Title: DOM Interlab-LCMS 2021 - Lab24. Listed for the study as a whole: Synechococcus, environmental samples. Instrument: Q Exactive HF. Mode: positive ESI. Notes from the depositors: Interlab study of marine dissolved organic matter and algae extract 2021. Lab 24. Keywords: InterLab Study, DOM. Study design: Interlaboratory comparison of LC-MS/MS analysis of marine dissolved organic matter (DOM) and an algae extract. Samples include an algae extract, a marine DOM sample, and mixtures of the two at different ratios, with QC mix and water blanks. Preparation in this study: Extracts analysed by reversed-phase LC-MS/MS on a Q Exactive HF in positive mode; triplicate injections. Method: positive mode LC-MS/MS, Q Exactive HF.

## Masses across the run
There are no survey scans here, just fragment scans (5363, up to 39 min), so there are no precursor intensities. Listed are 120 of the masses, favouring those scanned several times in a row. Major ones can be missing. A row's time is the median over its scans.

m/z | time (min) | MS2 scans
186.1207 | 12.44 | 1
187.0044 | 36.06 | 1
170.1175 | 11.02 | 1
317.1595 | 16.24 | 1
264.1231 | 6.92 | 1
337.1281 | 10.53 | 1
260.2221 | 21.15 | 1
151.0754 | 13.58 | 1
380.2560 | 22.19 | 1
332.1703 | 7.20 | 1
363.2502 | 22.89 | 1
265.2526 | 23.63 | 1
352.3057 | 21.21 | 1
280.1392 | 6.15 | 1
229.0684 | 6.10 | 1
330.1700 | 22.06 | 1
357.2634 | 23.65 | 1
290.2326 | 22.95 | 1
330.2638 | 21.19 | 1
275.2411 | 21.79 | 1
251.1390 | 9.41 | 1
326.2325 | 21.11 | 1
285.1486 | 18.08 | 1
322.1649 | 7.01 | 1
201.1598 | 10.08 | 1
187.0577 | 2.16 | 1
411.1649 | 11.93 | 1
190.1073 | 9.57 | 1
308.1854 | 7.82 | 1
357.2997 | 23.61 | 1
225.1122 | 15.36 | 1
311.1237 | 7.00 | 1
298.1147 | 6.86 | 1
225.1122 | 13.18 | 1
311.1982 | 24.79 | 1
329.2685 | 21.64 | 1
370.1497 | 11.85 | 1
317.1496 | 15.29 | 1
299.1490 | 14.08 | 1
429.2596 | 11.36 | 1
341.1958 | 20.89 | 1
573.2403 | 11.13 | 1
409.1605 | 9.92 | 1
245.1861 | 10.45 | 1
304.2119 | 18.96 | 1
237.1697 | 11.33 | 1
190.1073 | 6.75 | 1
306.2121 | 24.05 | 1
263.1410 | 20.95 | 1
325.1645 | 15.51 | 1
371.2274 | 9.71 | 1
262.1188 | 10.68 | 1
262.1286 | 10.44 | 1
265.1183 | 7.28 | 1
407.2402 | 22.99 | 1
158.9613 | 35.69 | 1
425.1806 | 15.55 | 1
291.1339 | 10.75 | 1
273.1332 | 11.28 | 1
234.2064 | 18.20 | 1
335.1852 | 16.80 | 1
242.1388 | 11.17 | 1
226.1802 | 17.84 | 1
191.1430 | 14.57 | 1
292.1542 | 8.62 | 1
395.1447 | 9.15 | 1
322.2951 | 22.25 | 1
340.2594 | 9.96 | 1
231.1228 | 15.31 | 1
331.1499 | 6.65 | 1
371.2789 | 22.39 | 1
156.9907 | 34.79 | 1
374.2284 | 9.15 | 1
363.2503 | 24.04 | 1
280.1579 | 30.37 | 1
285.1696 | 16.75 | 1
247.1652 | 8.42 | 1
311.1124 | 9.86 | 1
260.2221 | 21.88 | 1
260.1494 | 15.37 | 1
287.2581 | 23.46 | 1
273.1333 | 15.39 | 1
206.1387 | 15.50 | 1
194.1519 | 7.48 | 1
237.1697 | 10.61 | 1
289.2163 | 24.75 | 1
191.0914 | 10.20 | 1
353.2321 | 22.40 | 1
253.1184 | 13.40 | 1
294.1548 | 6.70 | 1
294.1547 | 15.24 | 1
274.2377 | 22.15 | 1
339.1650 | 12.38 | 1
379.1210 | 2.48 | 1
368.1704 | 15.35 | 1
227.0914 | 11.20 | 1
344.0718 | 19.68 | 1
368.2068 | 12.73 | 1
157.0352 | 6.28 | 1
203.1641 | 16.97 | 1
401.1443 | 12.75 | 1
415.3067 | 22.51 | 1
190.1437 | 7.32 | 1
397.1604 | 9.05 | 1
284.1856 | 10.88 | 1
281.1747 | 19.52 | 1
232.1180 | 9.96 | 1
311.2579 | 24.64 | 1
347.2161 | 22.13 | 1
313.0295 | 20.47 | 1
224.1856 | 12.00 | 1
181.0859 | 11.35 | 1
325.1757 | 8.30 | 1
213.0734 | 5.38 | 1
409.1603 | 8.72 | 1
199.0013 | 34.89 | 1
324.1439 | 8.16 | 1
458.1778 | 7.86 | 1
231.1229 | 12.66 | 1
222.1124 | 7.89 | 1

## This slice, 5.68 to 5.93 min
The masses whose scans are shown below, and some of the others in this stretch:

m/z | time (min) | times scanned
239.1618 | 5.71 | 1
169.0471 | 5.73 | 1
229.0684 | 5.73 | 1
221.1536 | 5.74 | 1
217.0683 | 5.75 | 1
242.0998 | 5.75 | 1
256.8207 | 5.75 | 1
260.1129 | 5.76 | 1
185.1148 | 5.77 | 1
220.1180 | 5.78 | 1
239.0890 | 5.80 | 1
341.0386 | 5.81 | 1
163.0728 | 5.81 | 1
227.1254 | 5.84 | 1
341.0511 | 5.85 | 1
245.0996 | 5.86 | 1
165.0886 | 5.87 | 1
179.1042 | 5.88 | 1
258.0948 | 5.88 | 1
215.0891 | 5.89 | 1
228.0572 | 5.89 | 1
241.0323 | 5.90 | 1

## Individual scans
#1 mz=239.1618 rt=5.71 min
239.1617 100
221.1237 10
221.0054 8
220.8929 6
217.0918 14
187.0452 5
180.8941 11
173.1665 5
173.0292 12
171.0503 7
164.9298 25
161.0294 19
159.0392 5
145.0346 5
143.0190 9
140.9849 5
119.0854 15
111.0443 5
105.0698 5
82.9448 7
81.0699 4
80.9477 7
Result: Tentative composition C12H24NaO3+. This ion alone may not settle the call.

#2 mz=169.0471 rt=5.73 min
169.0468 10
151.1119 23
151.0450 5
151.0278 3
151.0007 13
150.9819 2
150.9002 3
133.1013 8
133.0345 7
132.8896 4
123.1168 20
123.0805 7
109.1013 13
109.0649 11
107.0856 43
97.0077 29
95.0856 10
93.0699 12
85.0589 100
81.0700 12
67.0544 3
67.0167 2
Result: Tentative composition C6H10NaO4+. Some main peaks are unassigned, so the spectrum may be mixed.

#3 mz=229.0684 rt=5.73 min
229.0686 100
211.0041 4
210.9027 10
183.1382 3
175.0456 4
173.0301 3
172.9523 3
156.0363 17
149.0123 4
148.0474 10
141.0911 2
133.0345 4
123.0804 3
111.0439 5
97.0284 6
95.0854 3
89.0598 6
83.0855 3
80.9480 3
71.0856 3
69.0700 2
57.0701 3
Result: The ion is C8H14NaO6+. A better scan would help confirm this.

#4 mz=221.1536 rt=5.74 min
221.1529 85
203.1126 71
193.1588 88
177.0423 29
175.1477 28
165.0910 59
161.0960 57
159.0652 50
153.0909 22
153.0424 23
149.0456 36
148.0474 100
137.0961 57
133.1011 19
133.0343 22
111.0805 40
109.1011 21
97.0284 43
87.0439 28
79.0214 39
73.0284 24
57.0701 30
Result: C14H21O2+; most likely C14H20O2 as [M+H]+. No structure assigned. Estimated probability 0.90.
Annotated peaks:
- 57.0701: C4H9+ (loss of C10H12O2)
- 73.0284: C3H5O2+ (loss of C11H16)
- 87.0439: C4H7O2+ (loss of C10H14)
- 97.0284: C5H5O2+ (loss of C9H16)
- 109.1011: C8H13+ (loss of C6H8O2)
- 111.0805: C7H11O+ (loss of C7H10O)
- 133.1011: C10H13+ (loss of C4H8O2)
- 137.0961: C9H13O+ (loss of C5H8O)
- 153.0909: C9H13O2+ (loss of C5H8)
- 161.0960: C11H13O+ (loss of C3H8O)
- 165.0910: C10H13O2+ (loss of C4H8)
- 175.1477: C13H19+ (loss of CH2O2)
- 193.1588: C13H21O+ (loss of CO)
- 221.1529: C14H21O2+ precursor

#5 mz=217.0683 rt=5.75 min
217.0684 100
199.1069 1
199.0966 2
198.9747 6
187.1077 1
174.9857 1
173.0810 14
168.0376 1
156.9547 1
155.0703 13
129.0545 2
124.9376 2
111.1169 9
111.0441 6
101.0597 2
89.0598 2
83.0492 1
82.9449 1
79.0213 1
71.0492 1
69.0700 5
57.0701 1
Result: Tentative composition C7H14NaO6+. This spectrum alone may not be enough to confirm it.

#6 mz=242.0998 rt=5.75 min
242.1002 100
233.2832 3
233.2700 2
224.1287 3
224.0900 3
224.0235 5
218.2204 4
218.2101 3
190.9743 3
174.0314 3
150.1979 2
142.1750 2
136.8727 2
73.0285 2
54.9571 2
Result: Tentative composition C9H17NNaO5+. This ion alone may not settle the call.

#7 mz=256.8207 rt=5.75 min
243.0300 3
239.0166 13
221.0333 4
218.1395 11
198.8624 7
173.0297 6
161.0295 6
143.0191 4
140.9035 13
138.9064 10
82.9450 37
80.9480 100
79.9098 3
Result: Likely inorganic or metal-containing ion. Estimated probability 0.80.

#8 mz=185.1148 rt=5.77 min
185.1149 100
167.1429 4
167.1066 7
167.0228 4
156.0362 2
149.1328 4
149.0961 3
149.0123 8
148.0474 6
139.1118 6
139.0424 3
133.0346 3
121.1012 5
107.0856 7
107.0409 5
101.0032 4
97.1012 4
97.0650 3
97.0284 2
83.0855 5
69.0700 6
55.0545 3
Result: The ion is C8H18NaO3+.

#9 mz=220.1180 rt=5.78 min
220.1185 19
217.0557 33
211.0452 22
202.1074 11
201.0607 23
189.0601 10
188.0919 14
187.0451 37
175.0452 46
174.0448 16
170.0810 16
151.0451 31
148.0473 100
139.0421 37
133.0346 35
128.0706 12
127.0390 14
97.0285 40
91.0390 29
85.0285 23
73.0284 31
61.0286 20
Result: Tentative composition C9H18NO5+. Some main peaks are unassigned, so the spectrum may be mixed.

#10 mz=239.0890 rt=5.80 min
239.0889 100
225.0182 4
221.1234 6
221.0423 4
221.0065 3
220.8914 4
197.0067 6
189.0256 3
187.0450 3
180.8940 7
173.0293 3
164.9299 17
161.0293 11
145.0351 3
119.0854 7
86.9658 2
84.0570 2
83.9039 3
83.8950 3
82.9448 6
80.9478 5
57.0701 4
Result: Tentative composition C10H16NaO5+. This ion alone may not settle the call.

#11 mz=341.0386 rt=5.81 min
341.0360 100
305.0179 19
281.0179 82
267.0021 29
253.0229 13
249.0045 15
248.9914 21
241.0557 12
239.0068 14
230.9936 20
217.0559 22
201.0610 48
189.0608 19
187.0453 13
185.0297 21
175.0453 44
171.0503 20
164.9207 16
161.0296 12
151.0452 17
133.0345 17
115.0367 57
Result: Neutral losses: 2 H2O to 305.0179, C2H4O2 to 281.0179. Formula: undetermined. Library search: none.

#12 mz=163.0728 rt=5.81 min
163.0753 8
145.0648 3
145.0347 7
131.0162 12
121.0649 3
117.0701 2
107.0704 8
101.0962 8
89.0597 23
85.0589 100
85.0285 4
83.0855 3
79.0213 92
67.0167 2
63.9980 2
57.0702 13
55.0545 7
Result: C10H11O2+; most likely C10H10O2 as [M+H]+. No structure assigned. Some main peaks are unassigned, so the spectrum may be mixed.

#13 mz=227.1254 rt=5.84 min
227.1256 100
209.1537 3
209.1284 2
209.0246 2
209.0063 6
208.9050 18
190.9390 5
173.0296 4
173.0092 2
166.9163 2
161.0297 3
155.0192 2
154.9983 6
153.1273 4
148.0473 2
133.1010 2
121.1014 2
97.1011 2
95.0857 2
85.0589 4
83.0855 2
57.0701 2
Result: Tentative composition C10H20NaO4+.

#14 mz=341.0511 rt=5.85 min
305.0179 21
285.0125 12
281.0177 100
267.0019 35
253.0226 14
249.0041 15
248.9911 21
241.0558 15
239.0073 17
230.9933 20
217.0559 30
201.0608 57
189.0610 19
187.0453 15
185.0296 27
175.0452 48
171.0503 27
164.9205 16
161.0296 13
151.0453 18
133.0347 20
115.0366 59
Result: Tentative composition C9H18NaO10S+.

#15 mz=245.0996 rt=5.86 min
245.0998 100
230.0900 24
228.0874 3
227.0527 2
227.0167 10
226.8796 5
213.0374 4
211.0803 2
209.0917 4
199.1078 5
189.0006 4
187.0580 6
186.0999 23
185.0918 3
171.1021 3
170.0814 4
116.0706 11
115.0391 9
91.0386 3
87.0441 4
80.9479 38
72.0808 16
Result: By mass alone: 170.0814 C8H12NO3+, 116.0706 C5H10NO2+, 91.0386 C3H7O3+, 87.0441 C4H7O2+, 72.0808 C4H10N+. Formula: undetermined. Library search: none.

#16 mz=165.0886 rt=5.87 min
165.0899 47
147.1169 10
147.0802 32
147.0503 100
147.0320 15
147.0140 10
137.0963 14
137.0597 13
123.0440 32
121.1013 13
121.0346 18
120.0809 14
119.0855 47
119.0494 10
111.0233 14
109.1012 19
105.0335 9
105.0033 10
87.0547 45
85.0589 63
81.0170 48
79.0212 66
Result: By mass alone: 120.0809 C8H10N+, 109.1012 C8H13+. Formula: undetermined. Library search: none.

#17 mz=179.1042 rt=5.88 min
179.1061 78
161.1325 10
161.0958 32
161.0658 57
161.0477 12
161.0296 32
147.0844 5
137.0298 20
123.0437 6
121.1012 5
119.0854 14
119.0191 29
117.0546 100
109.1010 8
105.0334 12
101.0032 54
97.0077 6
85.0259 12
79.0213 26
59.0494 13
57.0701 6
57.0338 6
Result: C11H15O2+; most likely C11H14O2 as [M+H]+. No structure assigned.

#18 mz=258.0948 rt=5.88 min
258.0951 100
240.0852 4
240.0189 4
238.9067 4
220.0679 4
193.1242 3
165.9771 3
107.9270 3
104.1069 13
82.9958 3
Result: The ion is C9H17NNaO6+. This ion alone may not settle the call.

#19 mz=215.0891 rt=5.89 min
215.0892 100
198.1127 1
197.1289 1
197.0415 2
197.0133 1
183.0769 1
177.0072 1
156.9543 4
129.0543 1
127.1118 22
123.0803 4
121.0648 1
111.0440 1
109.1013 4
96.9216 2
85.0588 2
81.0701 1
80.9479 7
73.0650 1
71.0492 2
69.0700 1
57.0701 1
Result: Tentative composition C8H16NaO5+. This spectrum alone may not be enough to confirm it. Estimated probability 0.74.
Annotated peaks:
- 57.0701: C4H9+ (loss of C4H7NaO5)
- 69.0700: C5H9+ (loss of C3H7NaO5)
- 71.0492: C4H7O+ (loss of C4H9NaO4)
- 73.0650: C4H9O+ (loss of C4H7NaO4)
- 81.0701: C6H9+
- 111.0440: C6H7O2+
- 121.0648: C8H9O+
- 123.0803: C8H11O+
- 129.0543: C6H9O3+
- 215.0892: C8H16NaO5+ precursor

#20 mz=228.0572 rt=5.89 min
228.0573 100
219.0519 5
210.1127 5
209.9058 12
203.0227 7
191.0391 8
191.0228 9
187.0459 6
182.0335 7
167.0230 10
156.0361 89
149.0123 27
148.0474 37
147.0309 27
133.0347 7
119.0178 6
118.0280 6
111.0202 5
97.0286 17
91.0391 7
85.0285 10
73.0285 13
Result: By mass alone: 91.0391 C3H7O3+, 73.0285 C3H5O2+. Formula: undetermined. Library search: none.

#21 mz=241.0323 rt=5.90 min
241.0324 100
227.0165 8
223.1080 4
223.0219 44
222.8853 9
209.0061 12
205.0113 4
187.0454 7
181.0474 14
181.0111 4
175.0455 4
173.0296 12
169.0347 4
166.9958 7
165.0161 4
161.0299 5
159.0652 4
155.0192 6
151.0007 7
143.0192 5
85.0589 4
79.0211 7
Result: Neutral losses: H2O to 223.0219, CH4O to 209.0061. Formula: undetermined. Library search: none.

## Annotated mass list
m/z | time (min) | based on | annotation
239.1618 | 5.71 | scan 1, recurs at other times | tentatively C12H24NaO3+ (perhaps background, or a peak's tail)
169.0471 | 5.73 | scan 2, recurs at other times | tentatively C6H10NaO4+ (the spectrum may be mixed) (perhaps background, or a peak's tail)
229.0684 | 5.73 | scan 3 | probably C8H14NaO6+
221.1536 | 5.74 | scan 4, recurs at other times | probably C14H20O2 [M+H]+ (perhaps background, or a peak's tail)
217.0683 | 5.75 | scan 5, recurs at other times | tentatively C7H14NaO6+ (perhaps background, or a peak's tail)
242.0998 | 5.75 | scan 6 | tentatively C9H17NNaO5+
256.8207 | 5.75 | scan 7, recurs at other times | probably an inorganic or metal-containing ion (perhaps background, or a peak's tail)
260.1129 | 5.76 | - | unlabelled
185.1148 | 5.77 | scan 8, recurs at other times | probably C8H18NaO3+ (perhaps background, or a peak's tail)
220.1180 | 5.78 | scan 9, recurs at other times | tentatively C9H18NO5+ (the spectrum may be mixed) (perhaps background, or a peak's tail)
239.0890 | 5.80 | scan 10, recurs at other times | tentatively C10H16NaO5+ (perhaps background, or a peak's tail)
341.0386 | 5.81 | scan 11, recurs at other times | unlabelled (perhaps background, or a peak's tail)
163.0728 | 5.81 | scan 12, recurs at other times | probably C10H10O2 [M+H]+ (the spectrum may be mixed) (perhaps background, or a peak's tail)
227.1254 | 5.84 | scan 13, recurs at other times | tentatively C10H20NaO4+ (perhaps background, or a peak's tail)
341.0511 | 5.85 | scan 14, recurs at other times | tentatively C9H18NaO10S+ (perhaps background, or a peak's tail)
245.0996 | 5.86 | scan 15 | unlabelled
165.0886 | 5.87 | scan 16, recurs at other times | unlabelled (perhaps background, or a peak's tail)
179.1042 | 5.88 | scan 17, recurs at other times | probably C11H14O2 [M+H]+ (perhaps background, or a peak's tail)
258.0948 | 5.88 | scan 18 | probably C9H17NNaO6+
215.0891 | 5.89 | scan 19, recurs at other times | tentatively C8H16NaO5+ (perhaps background, or a peak's tail)
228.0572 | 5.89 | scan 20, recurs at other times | unlabelled (perhaps background, or a peak's tail)
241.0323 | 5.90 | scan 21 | unlabelled